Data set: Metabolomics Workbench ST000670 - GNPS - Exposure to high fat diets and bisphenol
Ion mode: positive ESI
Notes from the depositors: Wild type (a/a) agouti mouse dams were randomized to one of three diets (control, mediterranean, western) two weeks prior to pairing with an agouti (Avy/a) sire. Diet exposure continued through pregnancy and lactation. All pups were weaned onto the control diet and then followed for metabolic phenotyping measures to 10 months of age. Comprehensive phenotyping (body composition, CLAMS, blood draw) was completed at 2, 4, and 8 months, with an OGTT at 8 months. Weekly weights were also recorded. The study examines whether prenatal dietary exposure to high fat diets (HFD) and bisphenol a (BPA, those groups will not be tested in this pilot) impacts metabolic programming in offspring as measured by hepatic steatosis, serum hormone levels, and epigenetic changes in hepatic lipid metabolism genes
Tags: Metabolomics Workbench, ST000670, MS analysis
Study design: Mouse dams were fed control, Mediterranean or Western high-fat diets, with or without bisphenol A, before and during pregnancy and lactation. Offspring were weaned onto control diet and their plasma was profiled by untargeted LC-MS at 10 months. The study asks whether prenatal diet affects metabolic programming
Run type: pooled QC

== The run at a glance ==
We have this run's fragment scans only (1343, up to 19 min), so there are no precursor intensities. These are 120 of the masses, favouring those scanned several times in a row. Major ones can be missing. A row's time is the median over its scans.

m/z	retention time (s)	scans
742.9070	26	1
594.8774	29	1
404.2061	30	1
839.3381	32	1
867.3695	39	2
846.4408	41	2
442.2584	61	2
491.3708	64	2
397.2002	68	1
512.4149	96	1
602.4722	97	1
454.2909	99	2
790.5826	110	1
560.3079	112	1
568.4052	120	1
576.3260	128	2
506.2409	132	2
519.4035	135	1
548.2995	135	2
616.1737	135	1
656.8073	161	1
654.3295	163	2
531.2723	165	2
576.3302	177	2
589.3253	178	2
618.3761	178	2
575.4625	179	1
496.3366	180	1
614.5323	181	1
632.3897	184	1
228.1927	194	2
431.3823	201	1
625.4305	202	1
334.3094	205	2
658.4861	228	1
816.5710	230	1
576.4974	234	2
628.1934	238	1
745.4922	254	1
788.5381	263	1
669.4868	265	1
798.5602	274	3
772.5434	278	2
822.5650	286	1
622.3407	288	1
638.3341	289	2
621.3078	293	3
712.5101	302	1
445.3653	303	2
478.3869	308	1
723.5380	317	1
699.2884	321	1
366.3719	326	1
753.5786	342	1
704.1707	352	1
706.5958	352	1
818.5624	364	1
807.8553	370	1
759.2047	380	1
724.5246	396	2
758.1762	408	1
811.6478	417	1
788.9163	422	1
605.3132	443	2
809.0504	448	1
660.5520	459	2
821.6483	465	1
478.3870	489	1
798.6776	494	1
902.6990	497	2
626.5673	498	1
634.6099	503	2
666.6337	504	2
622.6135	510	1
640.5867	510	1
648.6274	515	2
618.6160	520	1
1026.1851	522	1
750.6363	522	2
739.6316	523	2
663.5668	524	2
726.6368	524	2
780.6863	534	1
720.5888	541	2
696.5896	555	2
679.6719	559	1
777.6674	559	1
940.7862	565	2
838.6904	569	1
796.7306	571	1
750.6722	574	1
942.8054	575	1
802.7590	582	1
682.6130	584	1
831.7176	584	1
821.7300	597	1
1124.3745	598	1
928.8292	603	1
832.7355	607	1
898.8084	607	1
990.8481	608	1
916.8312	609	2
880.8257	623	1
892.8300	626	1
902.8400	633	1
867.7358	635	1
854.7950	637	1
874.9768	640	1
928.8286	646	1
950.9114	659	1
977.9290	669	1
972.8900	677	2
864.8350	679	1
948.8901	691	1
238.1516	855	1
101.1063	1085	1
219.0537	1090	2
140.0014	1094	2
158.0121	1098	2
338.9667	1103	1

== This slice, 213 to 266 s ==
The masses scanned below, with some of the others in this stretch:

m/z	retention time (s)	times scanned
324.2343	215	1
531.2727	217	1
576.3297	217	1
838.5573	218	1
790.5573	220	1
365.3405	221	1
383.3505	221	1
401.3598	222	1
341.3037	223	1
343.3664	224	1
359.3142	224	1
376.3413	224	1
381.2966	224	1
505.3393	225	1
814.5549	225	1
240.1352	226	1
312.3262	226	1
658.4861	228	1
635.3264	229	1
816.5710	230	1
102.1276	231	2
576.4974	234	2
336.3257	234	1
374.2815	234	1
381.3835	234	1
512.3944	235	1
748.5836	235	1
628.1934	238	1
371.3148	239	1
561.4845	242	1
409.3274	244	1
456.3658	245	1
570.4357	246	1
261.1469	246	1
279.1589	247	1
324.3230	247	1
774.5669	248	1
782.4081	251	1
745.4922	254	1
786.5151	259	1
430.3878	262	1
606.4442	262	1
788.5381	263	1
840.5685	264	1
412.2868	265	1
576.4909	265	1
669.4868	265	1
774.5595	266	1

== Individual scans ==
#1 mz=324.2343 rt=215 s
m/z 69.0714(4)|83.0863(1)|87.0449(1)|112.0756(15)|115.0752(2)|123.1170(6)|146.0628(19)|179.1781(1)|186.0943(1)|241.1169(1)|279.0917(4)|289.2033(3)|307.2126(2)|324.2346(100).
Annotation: Best ion formula, uncertain: C19H34NOS+. Estimated probability 0.51.
Peak formulas, by exact mass:
83.0863 C6H11+
112.0756 C6H10NO+
123.1170 C9H15+
146.0628 C6H12NOS+
179.1781 C13H23+
186.0943 C9H16NOS+
324.2346 C19H34NOS+ precursor

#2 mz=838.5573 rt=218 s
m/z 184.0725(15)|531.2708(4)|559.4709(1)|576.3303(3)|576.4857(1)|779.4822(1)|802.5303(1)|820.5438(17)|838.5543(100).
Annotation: Likely the lipid PC 38:6;O2 (C46H80NO10P, [M+H]+). Estimated probability 0.79.
Peak formulas, by exact mass:
184.0725 C5H15NO4P+
531.2708 C26H44O9P+
559.4709 C36H63O4+
576.3303 C28H51NO9P+
576.4857 C32H66NO7+
779.4822 C43H72O10P+ (loss of C3H9N)
820.5438 C46H79NO9P+ (loss of H2O)
838.5543 C46H81NO10P+ precursor

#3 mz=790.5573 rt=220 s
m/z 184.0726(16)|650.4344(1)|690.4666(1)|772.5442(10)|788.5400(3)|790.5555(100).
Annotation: Best ion formula, uncertain: C42H81NO10P+. Estimated probability 0.90. Likely class: Glycerophospholipids.
Peak formulas, by exact mass:
184.0726 C5H15NO4P+
650.4344 C33H65NO9P+
690.4666 C36H69NO9P+
772.5442 C42H79NO9P+ (loss of H2O)
790.5555 C42H81NO10P+ precursor

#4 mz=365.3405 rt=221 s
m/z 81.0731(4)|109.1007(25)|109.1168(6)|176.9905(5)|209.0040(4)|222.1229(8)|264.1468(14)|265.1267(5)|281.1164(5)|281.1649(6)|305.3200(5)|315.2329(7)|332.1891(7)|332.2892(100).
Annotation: Best ion formula, uncertain: C24H45O2+. Another ion of the same compound would help confirm this.

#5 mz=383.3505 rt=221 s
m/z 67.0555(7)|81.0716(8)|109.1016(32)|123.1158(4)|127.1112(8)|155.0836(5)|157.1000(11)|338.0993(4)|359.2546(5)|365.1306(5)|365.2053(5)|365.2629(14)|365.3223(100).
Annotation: Best ion formula, uncertain: C24H47O3+.

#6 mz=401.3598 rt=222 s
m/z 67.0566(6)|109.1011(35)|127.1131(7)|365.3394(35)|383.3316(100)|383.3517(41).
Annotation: Precursor loses H2O to 383.3517, 2 H2O to 365.3394. Fragments with one fitting formula: 109.1011 C8H13+.

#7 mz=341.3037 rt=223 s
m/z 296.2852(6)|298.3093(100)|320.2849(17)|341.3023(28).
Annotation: Best ion formula, uncertain: C21H41O3+. Another ion of the same compound would help confirm this. Much of the strong signal is not assigned to this ion.

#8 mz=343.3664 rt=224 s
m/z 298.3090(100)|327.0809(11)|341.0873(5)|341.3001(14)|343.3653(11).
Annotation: Precursor loses C2H7N to 298.3090. Candidate ion formulas, none certain: C21H47N2O+, score 0.22.

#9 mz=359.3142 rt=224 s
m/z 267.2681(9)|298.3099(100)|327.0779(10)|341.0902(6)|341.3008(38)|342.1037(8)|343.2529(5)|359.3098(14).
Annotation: Best ion formula, uncertain: C21H43O4+. This scan alone may not settle the call.

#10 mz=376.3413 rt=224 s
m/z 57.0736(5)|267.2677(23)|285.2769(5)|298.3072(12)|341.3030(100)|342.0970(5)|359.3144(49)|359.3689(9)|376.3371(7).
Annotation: Ion C21H46NO4+, likely [M+NH4]+ of C21H42O4; structure open. Estimated probability 0.98. Likely class: Glycerolipids.
Peak formulas, by exact mass:
267.2677 C18H35O+
285.2769 C18H37O2+ (loss of C3H9NO2)
341.3030 C21H41O3+ (loss of H2O + NH3)
359.3144 C21H43O4+ (loss of NH3)

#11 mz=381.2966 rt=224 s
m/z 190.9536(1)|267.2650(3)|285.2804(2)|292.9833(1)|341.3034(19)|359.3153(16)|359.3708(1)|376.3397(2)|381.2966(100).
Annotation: Elutes with scan 10, and the two masses fit one molecule, C21H42O4, as [M+NH4]+ there and [M+Na]+ here. That would make the ion C21H42NaO4+.

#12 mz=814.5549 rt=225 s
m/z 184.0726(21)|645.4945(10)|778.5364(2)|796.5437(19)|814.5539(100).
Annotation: Best ion formula, uncertain: C44H81NO10P+. Estimated probability 0.83. Likely class: Glycerophospholipids.
Peak formulas, by exact mass:
184.0726 C5H15NO4P+
778.5364 C44H77NO8P+ (loss of 2 H2O)
796.5437 C44H79NO9P+ (loss of H2O)
814.5539 C44H81NO10P+ precursor

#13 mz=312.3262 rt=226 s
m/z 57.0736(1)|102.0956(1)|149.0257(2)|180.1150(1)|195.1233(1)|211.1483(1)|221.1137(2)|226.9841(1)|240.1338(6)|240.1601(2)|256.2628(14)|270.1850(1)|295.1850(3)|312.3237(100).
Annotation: Best ion formula, uncertain: C20H42NO+.

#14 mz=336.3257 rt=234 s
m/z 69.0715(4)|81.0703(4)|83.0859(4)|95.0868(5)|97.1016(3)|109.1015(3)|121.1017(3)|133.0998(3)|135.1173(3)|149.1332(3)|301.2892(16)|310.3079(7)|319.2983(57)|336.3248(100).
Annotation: Ion formula C22H42NO+; adduct and structure open. Estimated probability 0.99.
Peak formulas, by exact mass:
81.0703 C6H9+
83.0859 C6H11+
97.1016 C7H13+
109.1015 C8H13+
121.1017 C9H13+
135.1173 C10H15+
149.1332 C11H17+
301.2892 C22H37+ (loss of H2O + NH3)
319.2983 C22H39O+ (loss of NH3)
336.3248 C22H42NO+ precursor

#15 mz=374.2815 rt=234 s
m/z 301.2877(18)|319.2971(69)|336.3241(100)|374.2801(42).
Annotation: Best ion formula, uncertain: C22H41KNO+. Another ion of the same compound would help confirm this.

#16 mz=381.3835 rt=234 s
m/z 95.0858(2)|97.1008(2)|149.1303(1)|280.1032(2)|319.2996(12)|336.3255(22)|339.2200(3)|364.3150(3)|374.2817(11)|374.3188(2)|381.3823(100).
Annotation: Ion formula C24H49N2O+; adduct and structure open. This scan alone may not settle the call.

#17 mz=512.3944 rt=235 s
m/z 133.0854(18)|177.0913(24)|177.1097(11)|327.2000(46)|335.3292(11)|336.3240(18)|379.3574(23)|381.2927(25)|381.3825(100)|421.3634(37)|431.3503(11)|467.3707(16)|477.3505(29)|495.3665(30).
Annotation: Best ion formula, uncertain: C29H54NO6+. This scan alone may not settle the call.

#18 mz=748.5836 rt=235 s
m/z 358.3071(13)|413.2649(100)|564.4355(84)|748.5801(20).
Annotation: Candidate ion formulas, none certain: C41H83NO8P+, score 0.71. Top candidate: [M+H]+ of C41H82NO8P. If C41H83NO8P+: assigned ions: 564.4355 C30H63NO6P+, 413.2649 C19H42O7P+.

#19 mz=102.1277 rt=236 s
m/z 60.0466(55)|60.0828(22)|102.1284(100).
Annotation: Best ion formula, uncertain: C6H16N+.

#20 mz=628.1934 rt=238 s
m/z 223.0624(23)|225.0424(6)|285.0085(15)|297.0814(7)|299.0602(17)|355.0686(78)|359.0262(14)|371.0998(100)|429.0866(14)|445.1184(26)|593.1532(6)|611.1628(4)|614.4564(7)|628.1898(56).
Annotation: Likely siloxane background ion. Estimated probability 0.95.

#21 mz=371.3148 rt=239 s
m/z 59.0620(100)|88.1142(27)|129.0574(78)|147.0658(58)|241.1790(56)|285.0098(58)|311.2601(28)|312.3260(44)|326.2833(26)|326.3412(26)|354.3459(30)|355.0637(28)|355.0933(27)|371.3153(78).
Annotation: Ion formula C22H43O4+; adduct and structure open. This scan alone may not settle the call.

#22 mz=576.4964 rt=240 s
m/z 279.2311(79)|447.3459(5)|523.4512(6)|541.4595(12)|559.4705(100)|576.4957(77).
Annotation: Ion C36H66NO4+, likely [M+NH4]+ of C36H62O4; structure open. Estimated probability 0.98. Likely class: Fatty Acyls.
Peak formulas, by exact mass:
279.2311 C18H31O2+
447.3459 C28H47O4+
523.4512 C36H59O2+ (loss of 2 H2O + NH3)
541.4595 C36H61O3+ (loss of H2O + NH3)
559.4705 C36H63O4+ (loss of NH3)
576.4957 C36H66NO4+ precursor

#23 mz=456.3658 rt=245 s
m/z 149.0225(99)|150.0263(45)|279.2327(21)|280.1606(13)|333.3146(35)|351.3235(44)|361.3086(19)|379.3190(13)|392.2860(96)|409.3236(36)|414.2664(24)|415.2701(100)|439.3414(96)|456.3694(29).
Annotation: Best ion formula, uncertain: C26H50NO5+. This scan alone may not settle the call. Estimated probability 0.81.
Peak formulas, by exact mass:
149.0225 C8H5O3+
279.2327 C18H31O2+
333.3146 C23H41O+
351.3235 C23H43O2+
361.3086 C24H41O2+
379.3190 C24H43O3+ (loss of C2H7NO2)
439.3414 C26H47O5+ (loss of NH3)
456.3694 C26H50NO5+ precursor

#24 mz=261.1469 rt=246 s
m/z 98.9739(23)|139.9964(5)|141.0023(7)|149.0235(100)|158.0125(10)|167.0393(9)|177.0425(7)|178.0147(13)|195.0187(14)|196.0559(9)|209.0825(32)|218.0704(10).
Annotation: Ion formula C16H21O3+; adduct and structure open. Another ion of the same compound would help confirm this. Estimated probability 0.94.
Peak formulas, by exact mass:
149.0235 C8H5O3+

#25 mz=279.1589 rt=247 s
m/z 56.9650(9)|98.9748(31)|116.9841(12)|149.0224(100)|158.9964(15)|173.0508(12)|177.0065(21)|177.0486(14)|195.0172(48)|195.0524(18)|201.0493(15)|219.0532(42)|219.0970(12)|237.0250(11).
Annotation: Ion C16H23O4+, likely [M+H]+ of C16H22O4; structure open. Much of the strong signal is not assigned to this ion.

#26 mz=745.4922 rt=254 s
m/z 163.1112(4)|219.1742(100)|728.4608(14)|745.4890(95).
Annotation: Tentatively CC(C)(C)c1cc(Cn2c(=O)n(Cc3cc(C(C)(C)C)c(O)c(C(C)(C)C)c3)c(=O)n(Cc3cc(C(C)(C)C)c(O)c(C(C)(C)C)c3)c2=O)ccc1O (C44H61N3O6, [M+NH4]+). Estimated probability 0.67. Likely class: Benzene and substituted derivatives.
Chance of each structure for C44H61N3O6 [M+NH4]+:
CC(C)(C)c1cc(Cn2c(=O)n(Cc3cc(C(C)(C)C)c(O)c(C(C)(C)C)c3)c(=O)n(Cc3cc(C(C)(C)C)c(O)c(C(C)(C)C)c3)c2=O)ccc1O 67%
none of these 33%
Peak formulas, by exact mass:
163.1112 C11H15O+
219.1742 C15H23O+
728.4608 C44H62N3O6+ (loss of NH3)
745.4890 C44H65N4O6+ precursor

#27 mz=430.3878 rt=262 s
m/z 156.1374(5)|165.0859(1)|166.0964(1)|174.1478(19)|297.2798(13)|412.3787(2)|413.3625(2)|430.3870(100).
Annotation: Ion formula C25H52NO4+; adduct and structure open. Estimated probability 1.00. Likely class: Fatty Acyls.
Peak formulas, by exact mass:
156.1374 C9H18NO+
174.1478 C9H20NO2+
297.2798 C19H37O2+
412.3787 C25H50NO3+ (loss of H2O)
413.3625 C25H49O4+ (loss of NH3)
430.3870 C25H52NO4+ precursor

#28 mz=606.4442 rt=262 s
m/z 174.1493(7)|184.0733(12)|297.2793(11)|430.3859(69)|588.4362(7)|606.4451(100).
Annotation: Ion C32H65NO7P+, likely [M+H]+ of C32H64NO7P; structure open. This scan alone may not settle the call. Estimated probability 0.72.
Peak formulas, by exact mass:
174.1493 C9H20NO2+
184.0733 C5H15NO4P+
297.2793 C19H37O2+
430.3859 C25H52NO4+
588.4362 C32H63NO6P+ (loss of H2O)
606.4451 C32H65NO7P+ precursor

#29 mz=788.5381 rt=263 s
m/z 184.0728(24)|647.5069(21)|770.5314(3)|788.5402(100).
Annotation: Best ion formula, uncertain: C42H79NO10P+. This scan alone may not settle the call. Estimated probability 0.74.
Peak formulas, by exact mass:
184.0728 C5H15NO4P+
770.5314 C42H77NO9P+ (loss of H2O)
788.5402 C42H79NO10P+ precursor

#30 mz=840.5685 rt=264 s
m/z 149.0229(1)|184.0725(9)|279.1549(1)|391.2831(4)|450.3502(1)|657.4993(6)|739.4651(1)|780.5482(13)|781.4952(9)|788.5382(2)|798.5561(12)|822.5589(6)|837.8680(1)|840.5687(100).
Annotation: Precursor loses H2O to 822.5589, C3H9N to 781.4952, C2H4O2 to 780.5482.

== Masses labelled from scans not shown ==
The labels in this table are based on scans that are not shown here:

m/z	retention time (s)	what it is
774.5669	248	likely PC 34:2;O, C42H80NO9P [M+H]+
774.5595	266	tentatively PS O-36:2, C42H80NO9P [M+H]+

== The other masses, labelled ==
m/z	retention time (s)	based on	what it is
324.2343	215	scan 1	tentatively C19H34NOS+
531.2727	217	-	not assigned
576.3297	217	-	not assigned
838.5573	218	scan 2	likely PC 38:6;O2, C46H80NO10P [M+H]+
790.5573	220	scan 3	tentatively C42H81NO10P+
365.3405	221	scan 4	tentatively C24H45O2+
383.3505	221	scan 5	tentatively C24H47O3+
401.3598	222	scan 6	not assigned
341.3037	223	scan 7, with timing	probably [M+H-H2O]+ of the molecule that gives 376.3413 (C21H42O4)
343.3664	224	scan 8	not assigned
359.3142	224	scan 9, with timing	probably [M+H]+ of the molecule that gives 376.3413 (C21H42O4)
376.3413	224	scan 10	probably C21H42O4 [M+NH4]+
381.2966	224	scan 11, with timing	probably [M+Na]+ of the molecule that gives 376.3413 (C21H42O4)
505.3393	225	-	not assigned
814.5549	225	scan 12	tentatively C44H81NO10P+
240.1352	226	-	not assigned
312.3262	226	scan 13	tentatively C20H42NO+
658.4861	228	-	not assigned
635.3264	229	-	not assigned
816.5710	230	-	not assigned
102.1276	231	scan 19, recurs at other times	tentatively C6H16N+ (perhaps background, or a peak's tail)
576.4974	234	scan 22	probably C36H62O4 [M+NH4]+
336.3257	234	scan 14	C22H42NO+
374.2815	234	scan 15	tentatively C22H41KNO+
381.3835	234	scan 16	probably C24H49N2O+
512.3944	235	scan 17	tentatively C29H54NO6+
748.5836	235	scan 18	not assigned
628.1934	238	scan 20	probably a siloxane background ion
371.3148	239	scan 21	probably C22H43O4+
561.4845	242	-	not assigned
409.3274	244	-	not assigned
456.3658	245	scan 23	tentatively C26H50NO5+
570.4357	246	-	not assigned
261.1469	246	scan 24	probably C16H21O3+
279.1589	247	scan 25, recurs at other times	probably C16H22O4 [M+H]+ (the spectrum may be mixed) (perhaps background, or a peak's tail)
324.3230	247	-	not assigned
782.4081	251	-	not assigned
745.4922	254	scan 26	tentatively CC(C)(C)c1cc(Cn2c(=O)n(Cc3cc(C(C)(C)C)c(O)c(C(C)(C)C)c3)c(=O)n(Cc3cc(C(C)(C)C)c(O)c(C(C)(C)C)c3)c2=O)ccc1O, C44H61N3O6 [M+NH4]+, usually a lab contaminant
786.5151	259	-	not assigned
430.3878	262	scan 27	C25H52NO4+
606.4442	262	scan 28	probably C32H64NO7P [M+H]+
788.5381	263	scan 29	tentatively C42H79NO10P+
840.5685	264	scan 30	not assigned
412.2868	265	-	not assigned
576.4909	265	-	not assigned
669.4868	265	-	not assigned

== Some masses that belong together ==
- At 224 s, 4 masses probably come from one molecule, C21H42O4: 376.3413 [M+NH4]+, 359.3142 [M+H]+, 381.2966 [M+Na]+ and 341.3037 [M+H-H2O]+.